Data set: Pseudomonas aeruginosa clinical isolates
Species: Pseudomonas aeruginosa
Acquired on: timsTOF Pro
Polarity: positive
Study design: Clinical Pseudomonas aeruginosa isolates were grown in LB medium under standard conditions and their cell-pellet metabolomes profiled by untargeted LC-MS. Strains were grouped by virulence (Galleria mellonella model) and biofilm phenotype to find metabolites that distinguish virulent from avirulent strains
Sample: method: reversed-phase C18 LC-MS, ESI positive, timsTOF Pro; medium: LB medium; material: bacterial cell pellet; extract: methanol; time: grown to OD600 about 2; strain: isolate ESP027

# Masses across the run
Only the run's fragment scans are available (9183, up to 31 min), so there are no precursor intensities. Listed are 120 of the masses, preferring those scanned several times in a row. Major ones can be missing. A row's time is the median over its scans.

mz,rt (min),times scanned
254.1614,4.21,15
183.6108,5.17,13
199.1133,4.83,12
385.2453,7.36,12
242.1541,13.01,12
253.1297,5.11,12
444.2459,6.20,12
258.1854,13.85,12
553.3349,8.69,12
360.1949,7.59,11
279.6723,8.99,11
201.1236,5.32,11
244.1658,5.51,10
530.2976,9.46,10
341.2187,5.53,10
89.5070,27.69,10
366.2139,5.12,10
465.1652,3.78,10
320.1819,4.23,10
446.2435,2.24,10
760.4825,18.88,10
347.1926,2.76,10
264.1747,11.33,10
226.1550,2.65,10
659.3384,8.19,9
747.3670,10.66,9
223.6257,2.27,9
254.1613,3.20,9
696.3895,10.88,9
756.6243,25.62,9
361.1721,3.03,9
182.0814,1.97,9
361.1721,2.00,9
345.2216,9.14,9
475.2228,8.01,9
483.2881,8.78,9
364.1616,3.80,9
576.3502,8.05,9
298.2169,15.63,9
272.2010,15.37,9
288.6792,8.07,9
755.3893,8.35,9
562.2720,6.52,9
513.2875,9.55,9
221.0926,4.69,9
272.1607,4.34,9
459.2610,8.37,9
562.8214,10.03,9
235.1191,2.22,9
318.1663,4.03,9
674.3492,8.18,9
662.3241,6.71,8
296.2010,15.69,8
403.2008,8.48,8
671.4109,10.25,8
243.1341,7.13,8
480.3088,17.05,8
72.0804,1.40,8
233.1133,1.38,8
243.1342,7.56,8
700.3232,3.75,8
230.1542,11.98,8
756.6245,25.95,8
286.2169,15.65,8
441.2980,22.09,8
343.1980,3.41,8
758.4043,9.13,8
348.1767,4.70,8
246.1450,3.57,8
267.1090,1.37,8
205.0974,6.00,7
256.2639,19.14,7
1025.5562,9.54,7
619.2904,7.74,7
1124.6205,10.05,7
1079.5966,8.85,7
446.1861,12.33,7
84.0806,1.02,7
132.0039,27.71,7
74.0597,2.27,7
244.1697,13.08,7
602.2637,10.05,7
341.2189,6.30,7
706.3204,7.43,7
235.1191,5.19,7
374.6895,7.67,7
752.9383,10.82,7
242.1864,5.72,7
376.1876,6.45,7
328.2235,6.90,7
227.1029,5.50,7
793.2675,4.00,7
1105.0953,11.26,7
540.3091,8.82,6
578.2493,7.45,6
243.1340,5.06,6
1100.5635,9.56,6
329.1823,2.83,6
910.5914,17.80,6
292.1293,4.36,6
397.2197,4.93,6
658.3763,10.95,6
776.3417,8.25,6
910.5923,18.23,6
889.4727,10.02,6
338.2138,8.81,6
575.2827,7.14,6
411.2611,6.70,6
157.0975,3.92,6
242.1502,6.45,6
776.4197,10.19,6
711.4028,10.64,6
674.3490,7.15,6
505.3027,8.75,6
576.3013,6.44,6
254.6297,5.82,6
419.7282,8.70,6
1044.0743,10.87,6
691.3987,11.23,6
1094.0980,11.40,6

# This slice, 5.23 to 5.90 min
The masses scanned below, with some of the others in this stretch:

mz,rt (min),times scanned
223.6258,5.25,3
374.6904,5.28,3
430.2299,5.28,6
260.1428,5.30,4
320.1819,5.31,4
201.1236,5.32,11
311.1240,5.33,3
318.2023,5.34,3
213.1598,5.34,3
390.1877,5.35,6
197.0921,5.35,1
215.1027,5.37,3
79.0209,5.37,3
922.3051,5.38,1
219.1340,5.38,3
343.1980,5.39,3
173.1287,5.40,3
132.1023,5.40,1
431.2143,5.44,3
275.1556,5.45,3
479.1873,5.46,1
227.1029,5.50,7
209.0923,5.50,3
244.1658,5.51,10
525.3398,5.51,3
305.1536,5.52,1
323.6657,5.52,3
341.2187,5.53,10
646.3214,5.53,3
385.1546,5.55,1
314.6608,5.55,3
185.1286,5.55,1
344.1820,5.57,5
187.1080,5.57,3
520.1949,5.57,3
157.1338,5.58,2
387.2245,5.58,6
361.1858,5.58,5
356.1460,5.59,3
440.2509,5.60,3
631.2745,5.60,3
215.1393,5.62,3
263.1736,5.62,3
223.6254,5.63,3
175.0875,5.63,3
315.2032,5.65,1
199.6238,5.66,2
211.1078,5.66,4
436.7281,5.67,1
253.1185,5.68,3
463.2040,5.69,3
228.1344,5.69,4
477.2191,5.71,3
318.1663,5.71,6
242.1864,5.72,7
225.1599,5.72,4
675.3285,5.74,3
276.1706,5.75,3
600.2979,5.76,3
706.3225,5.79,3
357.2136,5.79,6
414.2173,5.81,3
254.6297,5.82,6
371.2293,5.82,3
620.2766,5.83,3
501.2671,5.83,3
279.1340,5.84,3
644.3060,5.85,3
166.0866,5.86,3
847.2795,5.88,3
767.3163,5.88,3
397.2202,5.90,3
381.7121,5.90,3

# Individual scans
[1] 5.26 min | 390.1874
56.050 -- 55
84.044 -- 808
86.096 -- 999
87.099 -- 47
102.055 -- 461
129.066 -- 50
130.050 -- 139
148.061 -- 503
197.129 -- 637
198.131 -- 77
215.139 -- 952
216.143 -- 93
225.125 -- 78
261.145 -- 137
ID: [M+H]+ of C16H27N3O8; a weak lead is Glu-Leu-Glu, CC(C)CC(NC(=O)C(N)CCC(=O)O)C(=O)NC(CCC(=O)O)C(=O)O or something close to it. Confidence 0.63. Likely class: Polypeptides.
Fragment ions: 261.145 C11H21N2O5+ | 215.139 C10H19N2O3+ | 197.129 C10H17N2O2+ | 148.061 C5H10NO4+ | 130.050 C5H8NO3+ | 129.066 C5H9N2O2+ | 102.055 C4H8NO2+ | 86.096 C5H12N+ | 84.044 C4H6NO+ | 56.050 C3H6N+

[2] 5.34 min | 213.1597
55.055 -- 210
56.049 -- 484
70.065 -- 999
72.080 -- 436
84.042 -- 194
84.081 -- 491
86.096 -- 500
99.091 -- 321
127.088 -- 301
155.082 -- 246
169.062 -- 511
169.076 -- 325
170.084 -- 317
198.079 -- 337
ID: Ion formula probably C11H21N2O2+.

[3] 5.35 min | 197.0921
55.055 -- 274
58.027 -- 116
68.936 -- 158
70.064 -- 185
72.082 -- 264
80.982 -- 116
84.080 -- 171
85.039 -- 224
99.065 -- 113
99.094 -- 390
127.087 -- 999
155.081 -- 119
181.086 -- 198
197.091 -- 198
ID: Ion C9H13N2O3+, likely [M+H]+ of C9H12N2O3; structure open. Confidence 0.72.
Fragment ions: 197.091 precursor | 155.081 C7H11N2O2+ (loss of C2H2O) | 127.087 C6H11N2O+ (loss of C3H2O2) | 85.039 C3H5N2O+ | 84.080 C5H10N+ | 72.082 C4H10N+ | 55.055 C4H7+
Candidates, with the chance of each: 1-acetyl-3-propylidenepiperazine-2,5-dione, CCC=C1NC(=O)CN(C(C)=O)C1=O as [M+H]+: 10% | Cairomycin A, CC(C)C1NC(=O)C(CC(=O)O)NC1=O as [M+H-H2O]+: 6% | something else: 84%

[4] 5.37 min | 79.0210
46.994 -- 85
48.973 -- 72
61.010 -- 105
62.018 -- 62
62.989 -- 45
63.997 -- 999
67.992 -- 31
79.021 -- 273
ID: [M+H]+ of C2H6OS, probably Dimethyl sulfoxide, C[S+](C)[O-]. Confidence 0.78.
Fragment ions: 79.021 precursor | 61.010 C2H5S+ (loss of H2O) | 48.973 HOS+ (loss of C2H6) | 46.994 CH3S+ (loss of CH4O)
Candidates for C2H6OS [M+H]+, with the chance of each: Dimethyl sulfoxide, C[S+](C)[O-]: 78% | something else: 22%

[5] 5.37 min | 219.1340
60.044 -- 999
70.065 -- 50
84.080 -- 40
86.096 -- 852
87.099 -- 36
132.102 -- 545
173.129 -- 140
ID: Ion C9H19N2O4+, likely [M+H]+ of C9H18N2O4; structure open. Confidence 0.98.
Fragment ions: 173.129 C8H17N2O2+ (loss of CH2O2) | 132.102 C6H14NO2+ (loss of C3H5NO2) | 86.096 C5H12N+ | 70.065 C4H8N+ | 60.044 C2H6NO+

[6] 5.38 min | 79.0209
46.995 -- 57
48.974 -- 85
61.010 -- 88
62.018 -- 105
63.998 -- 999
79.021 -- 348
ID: [M+H]+ of C2H6OS, probably Dimethyl sulfoxide, C[S+](C)[O-]. Confidence 0.78.
Fragment ions: 79.021 precursor | 61.010 C2H5S+ (loss of H2O) | 48.974 HOS+ (loss of C2H6) | 46.995 CH3S+ (loss of CH4O)
Candidates for C2H6OS [M+H]+, with the chance of each: Dimethyl sulfoxide, C[S+](C)[O-]: 78% | something else: 22%

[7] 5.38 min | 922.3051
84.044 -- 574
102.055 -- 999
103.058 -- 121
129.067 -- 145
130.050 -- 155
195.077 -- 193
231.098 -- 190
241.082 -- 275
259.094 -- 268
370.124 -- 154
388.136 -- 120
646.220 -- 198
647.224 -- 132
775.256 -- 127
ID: Fragments with one fitting formula: 130.050 C5H8NO3+, 129.067 C5H9N2O2+, 102.055 C4H8NO2+, 84.044 C4H6NO+. Formula: undetermined. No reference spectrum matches.

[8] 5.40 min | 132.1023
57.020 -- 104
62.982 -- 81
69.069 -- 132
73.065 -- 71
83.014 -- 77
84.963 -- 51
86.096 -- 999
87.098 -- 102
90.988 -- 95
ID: Ion C6H14NO2+, likely [M+H]+ of C6H13NO2; structure open. This scan alone may not settle the call. Confidence 0.93.
Fragment ions: 86.096 C5H12N+ (loss of CH2O2) | 73.065 C4H9O+ (loss of C2H5NO) | 69.069 C5H9+ (loss of CH5NO2)
Candidates for C6H13NO2 [M+H]+, with the chance of each: Leucine, CC(C)CC(N)C(=O)O: 47% | Isoleucine, CCC(C)C(N)C(=O)O: 7% | something else: 46%

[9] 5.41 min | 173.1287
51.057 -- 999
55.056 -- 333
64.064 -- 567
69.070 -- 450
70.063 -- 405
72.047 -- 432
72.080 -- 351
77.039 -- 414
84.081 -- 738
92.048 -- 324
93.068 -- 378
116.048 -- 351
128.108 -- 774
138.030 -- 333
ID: Ion formula probably C8H17N2O2+.

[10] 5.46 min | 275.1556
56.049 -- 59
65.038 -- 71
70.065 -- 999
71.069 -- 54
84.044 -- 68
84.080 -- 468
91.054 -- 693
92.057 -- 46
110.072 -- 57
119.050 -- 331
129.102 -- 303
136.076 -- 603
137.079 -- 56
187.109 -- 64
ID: Fragments with one fitting formula: 129.102 C6H13N2O+, 110.072 C5H8N3+, 91.054 C7H7+, 84.080 C5H10N+, 70.065 C4H8N+. Formula: undetermined. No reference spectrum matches.

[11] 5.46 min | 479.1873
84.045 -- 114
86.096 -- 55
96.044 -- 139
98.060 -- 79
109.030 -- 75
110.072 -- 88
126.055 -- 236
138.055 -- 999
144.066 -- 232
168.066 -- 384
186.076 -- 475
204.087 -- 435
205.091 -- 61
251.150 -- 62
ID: Likely (NAG)(NAM)-None, CC(=O)NC1C(OC2C(CO)OC(O)C(NC(C)=O)C2OC(C)C(=O)O)OC(CO)C(O)C1O or a close isomer (C19H32N2O13, [M+H-H2O]+). Confidence 0.80.
Fragment ions: 204.087 C8H14NO5+ | 186.076 C8H12NO4+ | 168.066 C8H10NO3+ | 144.066 C6H10NO3+ | 138.055 C7H8NO2+ | 126.055 C6H8NO2+ | 109.030 C6H5O2+ | 98.060 C5H8NO+ | 96.044 C5H6NO+ | 86.096 C5H12N+ | 84.045 C4H6NO+
Candidates, with the chance of each: (NAG)(NAM)-None, CC(=O)NC1C(OC2C(CO)OC(O)C(NC(C)=O)C2OC(C)C(=O)O)OC(CO)C(O)C1O as [M+H-H2O]+: 47% | (NAG)(anNAM)-None, CC(=O)NC1C(OC2C3COC(O3)C(NC(C)=O)C2OC(C)C(=O)O)OC(CO)C(O)C1O as [M+H]+: 7% | beta-MurNAc-(1->4)-GlcpNAc, CC(=O)NC1C(O)OC(CO)C(OC2OC(CO)C(O)C(OC(C)C(=O)O)C2NC(C)=O)C1O as [M+H-H2O]+: 7% | CC(=O)NC1C(OC(=O)C(C)OC2C(O)C(CO)OC(O)C2NC(C)=O)OC(CO)C(O)C1O as [M+H-H2O]+: 3% | something else: 36%

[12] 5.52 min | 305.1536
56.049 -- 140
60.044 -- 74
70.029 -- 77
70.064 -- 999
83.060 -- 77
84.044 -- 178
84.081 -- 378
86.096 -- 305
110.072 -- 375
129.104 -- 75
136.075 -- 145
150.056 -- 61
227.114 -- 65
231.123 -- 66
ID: Fragments with one fitting formula: 110.072 C5H8N3+, 86.096 C5H12N+, 84.081 C5H10N+, 83.060 C4H7N2+, 70.029 C3H4NO+, 56.049 C3H6N+. Formula: undetermined. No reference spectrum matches.

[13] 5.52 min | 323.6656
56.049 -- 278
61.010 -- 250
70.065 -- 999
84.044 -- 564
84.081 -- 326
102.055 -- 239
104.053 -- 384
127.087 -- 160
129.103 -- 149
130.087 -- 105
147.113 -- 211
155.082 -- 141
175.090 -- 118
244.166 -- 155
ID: Fragments with one fitting formula: 102.055 C4H8NO2+, 84.081 C5H10N+, 84.044 C4H6NO+, 70.065 C4H8N+, 56.049 C3H6N+. Formula: undetermined. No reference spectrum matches.

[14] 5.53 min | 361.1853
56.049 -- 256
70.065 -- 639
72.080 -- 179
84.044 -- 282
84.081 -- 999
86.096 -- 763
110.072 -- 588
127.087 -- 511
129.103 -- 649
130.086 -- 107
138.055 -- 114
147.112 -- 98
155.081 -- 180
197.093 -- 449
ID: Fragments with one fitting formula: 138.055 C7H8NO2+, 130.086 C6H12NO2+, 129.103 C6H13N2O+, 127.087 C6H11N2O+, 110.072 C5H8N3+, 84.081 C5H10N+, 84.044 C4H6NO+, 72.080 C4H10N+, 70.065 C4H8N+, 56.049 C3H6N+. Formula: undetermined. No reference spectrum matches.

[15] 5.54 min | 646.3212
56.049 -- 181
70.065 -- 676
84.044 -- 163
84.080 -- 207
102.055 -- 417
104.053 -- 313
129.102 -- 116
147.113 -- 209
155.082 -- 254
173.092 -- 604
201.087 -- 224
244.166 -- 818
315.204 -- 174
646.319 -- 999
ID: Fragments with one fitting formula: 173.092 C7H13N2O3+, 155.082 C7H11N2O2+, 147.113 C6H15N2O2+, 102.055 C4H8NO2+, 84.080 C5H10N+, 84.044 C4H6NO+, 70.065 C4H8N+, 56.049 C3H6N+. Formula: undetermined. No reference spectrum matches.

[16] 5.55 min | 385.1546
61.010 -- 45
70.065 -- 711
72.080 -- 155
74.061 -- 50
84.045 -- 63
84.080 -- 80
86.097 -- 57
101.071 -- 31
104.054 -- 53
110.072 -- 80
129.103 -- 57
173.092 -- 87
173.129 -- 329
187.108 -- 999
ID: Fragments with one fitting formula: 173.129 C8H17N2O2+, 173.092 C7H13N2O3+, 129.103 C6H13N2O+, 110.072 C5H8N3+, 86.097 C5H12N+, 84.045 C4H6NO+, 74.061 C3H8NO+, 72.080 C4H10N+. Formula: undetermined. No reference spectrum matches.

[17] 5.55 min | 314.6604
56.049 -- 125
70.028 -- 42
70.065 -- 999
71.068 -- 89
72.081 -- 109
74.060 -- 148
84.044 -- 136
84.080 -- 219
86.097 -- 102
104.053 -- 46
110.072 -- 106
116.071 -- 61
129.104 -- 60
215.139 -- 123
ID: Fragments with one fitting formula: 110.072 C5H8N3+, 86.097 C5H12N+, 84.080 C5H10N+, 84.044 C4H6NO+, 74.060 C3H8NO+, 72.081 C4H10N+, 70.065 C4H8N+, 56.049 C3H6N+. Formula: undetermined. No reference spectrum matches.

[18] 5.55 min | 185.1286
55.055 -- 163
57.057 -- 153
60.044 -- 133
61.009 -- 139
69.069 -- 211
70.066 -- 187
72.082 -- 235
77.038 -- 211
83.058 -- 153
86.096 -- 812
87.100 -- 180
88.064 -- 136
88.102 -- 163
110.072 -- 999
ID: Ion formula probably C9H17N2O2+. Confidence 0.89.
Fragment ions: 86.096 C5H12N+ (loss of C4H5NO2) | 77.038 C6H5+ | 70.066 C4H8N+ | 60.044 C2H6NO+ | 55.055 C4H7+
Candidates, with the chance of each: 3-methyl-6-(2-methylpropyl)piperazine-2,5-dione, CC(C)CC1NC(=O)C(C)NC1=O as [M+H]+: 5% | 3-[(2S)-Butan-2-yl]-6-methylpiperazine-2,5-dione, CCC(C)C1NC(=O)C(C)NC1=O as [M+H]+: 4% | Leu-ala, CC(C)CC(N)C(=O)NC(C)C(=O)O as [M+H-H2O]+: 3% | something else: 88%

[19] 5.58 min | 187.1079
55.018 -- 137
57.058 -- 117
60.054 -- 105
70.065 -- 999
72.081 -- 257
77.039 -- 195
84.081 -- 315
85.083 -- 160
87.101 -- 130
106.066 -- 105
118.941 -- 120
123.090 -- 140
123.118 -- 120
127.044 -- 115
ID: Ion C8H15N2O3+, likely [M+H]+ of C8H14N2O3; structure open. Confidence 0.81. Likely class: Carboxylic acids and derivatives.
Fragment ions: 106.066 C7H8N+ | 84.081 C5H10N+ | 77.039 C6H5+ | 72.081 C4H10N+ | 70.065 C4H8N+ | 55.018 C3H3O+

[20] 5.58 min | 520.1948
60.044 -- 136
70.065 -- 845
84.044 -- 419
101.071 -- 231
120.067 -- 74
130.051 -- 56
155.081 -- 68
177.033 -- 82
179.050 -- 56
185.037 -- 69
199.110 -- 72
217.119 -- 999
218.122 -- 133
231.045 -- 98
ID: Fragments with one fitting formula: 101.071 C4H9N2O+, 84.044 C4H6NO+, 70.065 C4H8N+, 60.044 C2H6NO+. Formula: undetermined. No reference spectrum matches.

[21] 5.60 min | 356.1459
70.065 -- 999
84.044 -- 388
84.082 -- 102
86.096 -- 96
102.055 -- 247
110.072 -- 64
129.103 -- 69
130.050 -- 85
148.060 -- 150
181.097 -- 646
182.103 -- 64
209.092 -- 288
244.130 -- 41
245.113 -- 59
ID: Ion C15H22N3O7+, likely [M+H]+ of C15H21N3O7; structure open. Confidence 0.90.
Fragment ions: 245.113 C10H17N2O5+ | 244.130 C10H18N3O4+ | 209.092 C10H13N2O3+ | 181.097 C9H13N2O2+ | 148.060 C5H10NO4+ | 130.050 C5H8NO3+ | 129.103 C6H13N2O+ | 110.072 C5H8N3+ | 102.055 C4H8NO2+ | 86.096 C5H12N+ | 84.082 C5H10N+ | 84.044 C4H6NO+ | 70.065 C4H8N+
Candidates, with the chance of each: O=C(O)CCC(NC(=O)C1CCCN1C(=O)C1CCC(=O)N1)C(=O)O as [M+H]+ (in silico): 18% | Glu-Pro-Glu, NC(CCC(=O)O)C(=O)N1CCCC1C(=O)NC(CCC(=O)O)C(=O)O as [M+H-H2O]+: 4% | something else: 78%

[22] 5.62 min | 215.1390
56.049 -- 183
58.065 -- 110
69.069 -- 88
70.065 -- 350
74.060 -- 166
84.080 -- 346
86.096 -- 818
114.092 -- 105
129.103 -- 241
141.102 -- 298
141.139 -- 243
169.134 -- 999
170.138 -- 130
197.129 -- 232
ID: Ion formula C10H19N2O3+; adduct and structure open. Confidence 1.00.
Fragment ions: 197.129 C10H17N2O2+ (loss of H2O) | 169.134 C9H17N2O+ (loss of CH2O2) | 141.139 C8H17N2+ (loss of C2H2O3) | 141.102 C7H13N2O+ (loss of C3H6O2) | 129.103 C6H13N2O+ (loss of C4H6O2) | 114.092 C6H12NO+ | 86.096 C5H12N+ | 84.080 C5H10N+ | 74.060 C3H8NO+ | 70.065 C4H8N+ | 69.069 C5H9+ | 58.065 C3H8N+ | 56.049 C3H6N+

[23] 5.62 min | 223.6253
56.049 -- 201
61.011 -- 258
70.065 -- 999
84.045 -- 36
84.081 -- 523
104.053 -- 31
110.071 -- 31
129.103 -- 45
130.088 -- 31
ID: Formula: undetermined. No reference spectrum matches.

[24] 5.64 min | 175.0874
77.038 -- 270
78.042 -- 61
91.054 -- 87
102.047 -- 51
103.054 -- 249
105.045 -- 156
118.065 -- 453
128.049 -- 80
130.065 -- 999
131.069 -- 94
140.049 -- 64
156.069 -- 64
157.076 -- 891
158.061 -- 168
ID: Ion C10H11N2O+, likely [M+H]+ of C10H10N2O; structure open. Confidence 0.72.
Fragment ions: 157.076 C10H9N2+ (loss of H2O) | 140.049 C10H6N+ (loss of H2O + NH3) | 130.065 C9H8N+ (loss of CH3NO) | 128.049 C9H6N+ (loss of CH5NO) | 118.065 C8H8N+ (loss of C2H3NO) | 105.045 C6H5N2+ (loss of C4H6O) | 103.054 C8H7+ (loss of C2H4N2O) | 91.054 C7H7+ (loss of C3H4N2O) | 77.038 C6H5+ (loss of C4H6N2O)
Candidates for C10H10N2O [M+H]+, with the chance of each: 2-amino-1-(1H-indol-3-yl)ethanone, NCC(=O)c1c[nH]c2ccccc12: 18% | something else: 82%

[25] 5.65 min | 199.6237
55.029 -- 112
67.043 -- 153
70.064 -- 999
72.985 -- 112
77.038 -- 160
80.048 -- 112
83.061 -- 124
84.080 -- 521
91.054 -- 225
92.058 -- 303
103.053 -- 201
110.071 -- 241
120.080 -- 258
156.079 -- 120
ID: Formula: undetermined. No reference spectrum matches.

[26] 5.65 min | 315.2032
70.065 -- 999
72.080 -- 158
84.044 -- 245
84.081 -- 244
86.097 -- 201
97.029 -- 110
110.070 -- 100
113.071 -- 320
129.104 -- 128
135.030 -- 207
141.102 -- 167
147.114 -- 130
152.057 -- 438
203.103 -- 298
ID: Ion C14H27N4O4+, likely [M+H]+ of C14H26N4O4; structure open. Confidence 0.92.
Fragment ions: 203.103 C8H15N2O4+ | 152.057 C7H8N2O2+• | 141.102 C7H13N2O+ | 135.030 C5H3N4O+ | 113.071 C5H9N2O+ | 97.029 C5H5O2+ | 86.097 C5H12N+ | 84.081 C5H10N+ | 84.044 C4H6NO+ | 72.080 C4H10N+ | 70.065 C4H8N+

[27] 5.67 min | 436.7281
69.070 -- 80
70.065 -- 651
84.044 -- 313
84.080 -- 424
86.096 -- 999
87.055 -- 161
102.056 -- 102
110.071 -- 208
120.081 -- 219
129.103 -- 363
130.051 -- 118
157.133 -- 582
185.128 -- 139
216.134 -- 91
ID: Fragments with one fitting formula: 130.051 C5H8NO3+, 129.103 C6H13N2O+, 120.081 C8H10N+, 110.071 C5H8N3+, 86.096 C5H12N+, 84.044 C4H6NO+, 70.065 C4H8N+, 69.070 C5H9+. Formula: undetermined. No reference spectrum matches.

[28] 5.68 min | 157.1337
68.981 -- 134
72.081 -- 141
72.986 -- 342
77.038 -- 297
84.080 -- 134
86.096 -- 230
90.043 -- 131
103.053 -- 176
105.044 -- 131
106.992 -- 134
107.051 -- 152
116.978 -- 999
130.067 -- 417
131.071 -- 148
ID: Ion formula probably C8H17N2O+. This spectrum alone may not be enough to confirm it. Some main peaks are unassigned, so the spectrum may be mixed.

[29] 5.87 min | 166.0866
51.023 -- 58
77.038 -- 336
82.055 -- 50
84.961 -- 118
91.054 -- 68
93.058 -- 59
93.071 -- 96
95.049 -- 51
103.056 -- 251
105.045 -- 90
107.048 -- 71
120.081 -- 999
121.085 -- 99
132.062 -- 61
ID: [M+H]+ of C9H11NO2, probably Phenylalanine, NC(Cc1ccccc1)C(=O)O. This scan alone may not settle the call. Confidence 0.75.
Fragment ions: 120.081 C8H10N+ phenylalanine immonium | 95.049 C6H7O+ (loss of C3H5NO) | 93.071 C7H9+ (*Cc1ccccc1) | 91.054 C7H7+ benzyl/tropylium | 77.038 C6H5+ phenyl | 51.023 C4H3+
Candidates for C9H11NO2 [M+H]+, with the chance of each: Phenylalanine, NC(Cc1ccccc1)C(=O)O: 75% | 2-amino-2-cyclohepta-2,4,6-trien-1-ylacetic acid, NC(C(=O)O)C1C=CC=CC=C1: 6% | something else: 19%

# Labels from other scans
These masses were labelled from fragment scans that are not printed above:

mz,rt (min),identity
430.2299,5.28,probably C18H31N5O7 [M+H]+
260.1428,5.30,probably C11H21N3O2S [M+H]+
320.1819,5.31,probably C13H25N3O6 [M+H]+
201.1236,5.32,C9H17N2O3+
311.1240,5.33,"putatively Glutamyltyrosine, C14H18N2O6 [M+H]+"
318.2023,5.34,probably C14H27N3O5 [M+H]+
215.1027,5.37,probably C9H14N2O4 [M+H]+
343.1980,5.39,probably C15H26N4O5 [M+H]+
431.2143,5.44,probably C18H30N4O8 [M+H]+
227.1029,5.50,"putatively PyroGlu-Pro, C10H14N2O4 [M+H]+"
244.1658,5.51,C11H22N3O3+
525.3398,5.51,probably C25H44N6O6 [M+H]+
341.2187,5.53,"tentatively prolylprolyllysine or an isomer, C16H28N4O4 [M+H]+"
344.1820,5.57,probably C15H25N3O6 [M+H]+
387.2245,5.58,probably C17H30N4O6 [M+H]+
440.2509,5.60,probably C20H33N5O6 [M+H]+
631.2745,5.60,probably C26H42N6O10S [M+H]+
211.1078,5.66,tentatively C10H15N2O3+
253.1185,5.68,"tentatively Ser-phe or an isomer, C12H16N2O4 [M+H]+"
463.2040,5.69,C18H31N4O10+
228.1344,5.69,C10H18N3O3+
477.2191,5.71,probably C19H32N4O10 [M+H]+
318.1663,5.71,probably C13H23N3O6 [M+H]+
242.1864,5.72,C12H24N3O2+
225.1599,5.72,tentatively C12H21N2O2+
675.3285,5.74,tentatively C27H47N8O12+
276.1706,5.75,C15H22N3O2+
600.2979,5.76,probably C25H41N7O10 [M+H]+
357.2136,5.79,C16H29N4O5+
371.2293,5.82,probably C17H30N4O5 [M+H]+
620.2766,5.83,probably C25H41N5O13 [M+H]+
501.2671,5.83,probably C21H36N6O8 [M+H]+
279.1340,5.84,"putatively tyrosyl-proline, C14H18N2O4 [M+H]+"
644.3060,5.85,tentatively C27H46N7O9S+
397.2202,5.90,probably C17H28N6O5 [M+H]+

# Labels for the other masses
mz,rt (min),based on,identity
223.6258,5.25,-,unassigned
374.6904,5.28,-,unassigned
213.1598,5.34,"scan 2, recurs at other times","tentatively C11H21N2O2+ (perhaps background, or a peak's tail)"
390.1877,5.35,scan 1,"tentatively Glu-Leu-Glu or an isomer, C16H27N3O8 [M+H]+"
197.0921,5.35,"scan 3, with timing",probably [M+H-H2O]+ of the molecule that gives 215.1027 (C9H14N2O4)
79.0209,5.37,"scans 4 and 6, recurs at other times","likely Dimethyl sulfoxide, C2H6OS [M+H]+, usually a lab contaminant (perhaps background, or a peak's tail)"
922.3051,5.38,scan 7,unassigned
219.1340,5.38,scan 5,probably C9H18N2O4 [M+H]+
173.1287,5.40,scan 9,tentatively C8H17N2O2+
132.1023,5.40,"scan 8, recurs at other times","probably C6H13NO2 [M+H]+ (perhaps background, or a peak's tail)"
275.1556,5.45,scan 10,unassigned
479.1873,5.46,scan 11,"likely (NAG)(NAM)-None or an isomer, C19H32N2O13 [M+H-H2O]+"
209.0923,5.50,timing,probably [M+H-H2O]+ of the molecule that gives 227.1029 (putatively PyroGlu-Pro)
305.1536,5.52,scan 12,unassigned
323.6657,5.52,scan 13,unassigned
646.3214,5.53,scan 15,unassigned
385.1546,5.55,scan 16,unassigned
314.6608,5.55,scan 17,unassigned
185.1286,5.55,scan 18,tentatively C9H17N2O2+
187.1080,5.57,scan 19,probably C8H14N2O3 [M+H]+
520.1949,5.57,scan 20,unassigned
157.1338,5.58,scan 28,tentatively C8H17N2O+ (the spectrum may be mixed)
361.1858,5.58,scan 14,unassigned
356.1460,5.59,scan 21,probably C15H21N3O7 [M+H]+
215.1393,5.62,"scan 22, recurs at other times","C10H19N2O3+ (perhaps background, or a peak's tail)"
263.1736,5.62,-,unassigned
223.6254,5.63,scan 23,unassigned
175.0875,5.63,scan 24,probably C10H10N2O [M+H]+
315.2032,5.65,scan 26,probably C14H26N4O4 [M+H]+
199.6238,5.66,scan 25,unassigned
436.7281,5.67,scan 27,unassigned
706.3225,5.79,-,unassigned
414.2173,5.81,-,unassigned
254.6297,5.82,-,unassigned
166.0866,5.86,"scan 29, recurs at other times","likely Phenylalanine, C9H11NO2 [M+H]+ (perhaps background, or a peak's tail)"
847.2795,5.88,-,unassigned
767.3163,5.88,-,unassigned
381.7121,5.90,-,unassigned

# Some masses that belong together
- At 5.37 min, 2 masses probably come from one molecule, C9H14N2O4: 215.1027 [M+H]+ and 197.0921 [M+H-H2O]+.
- At 5.50 min, 2 masses probably come from one molecule, putatively PyroGlu-Pro (C10H14N2O4): 227.1029 [M+H]+ and 209.0923 [M+H-H2O]+.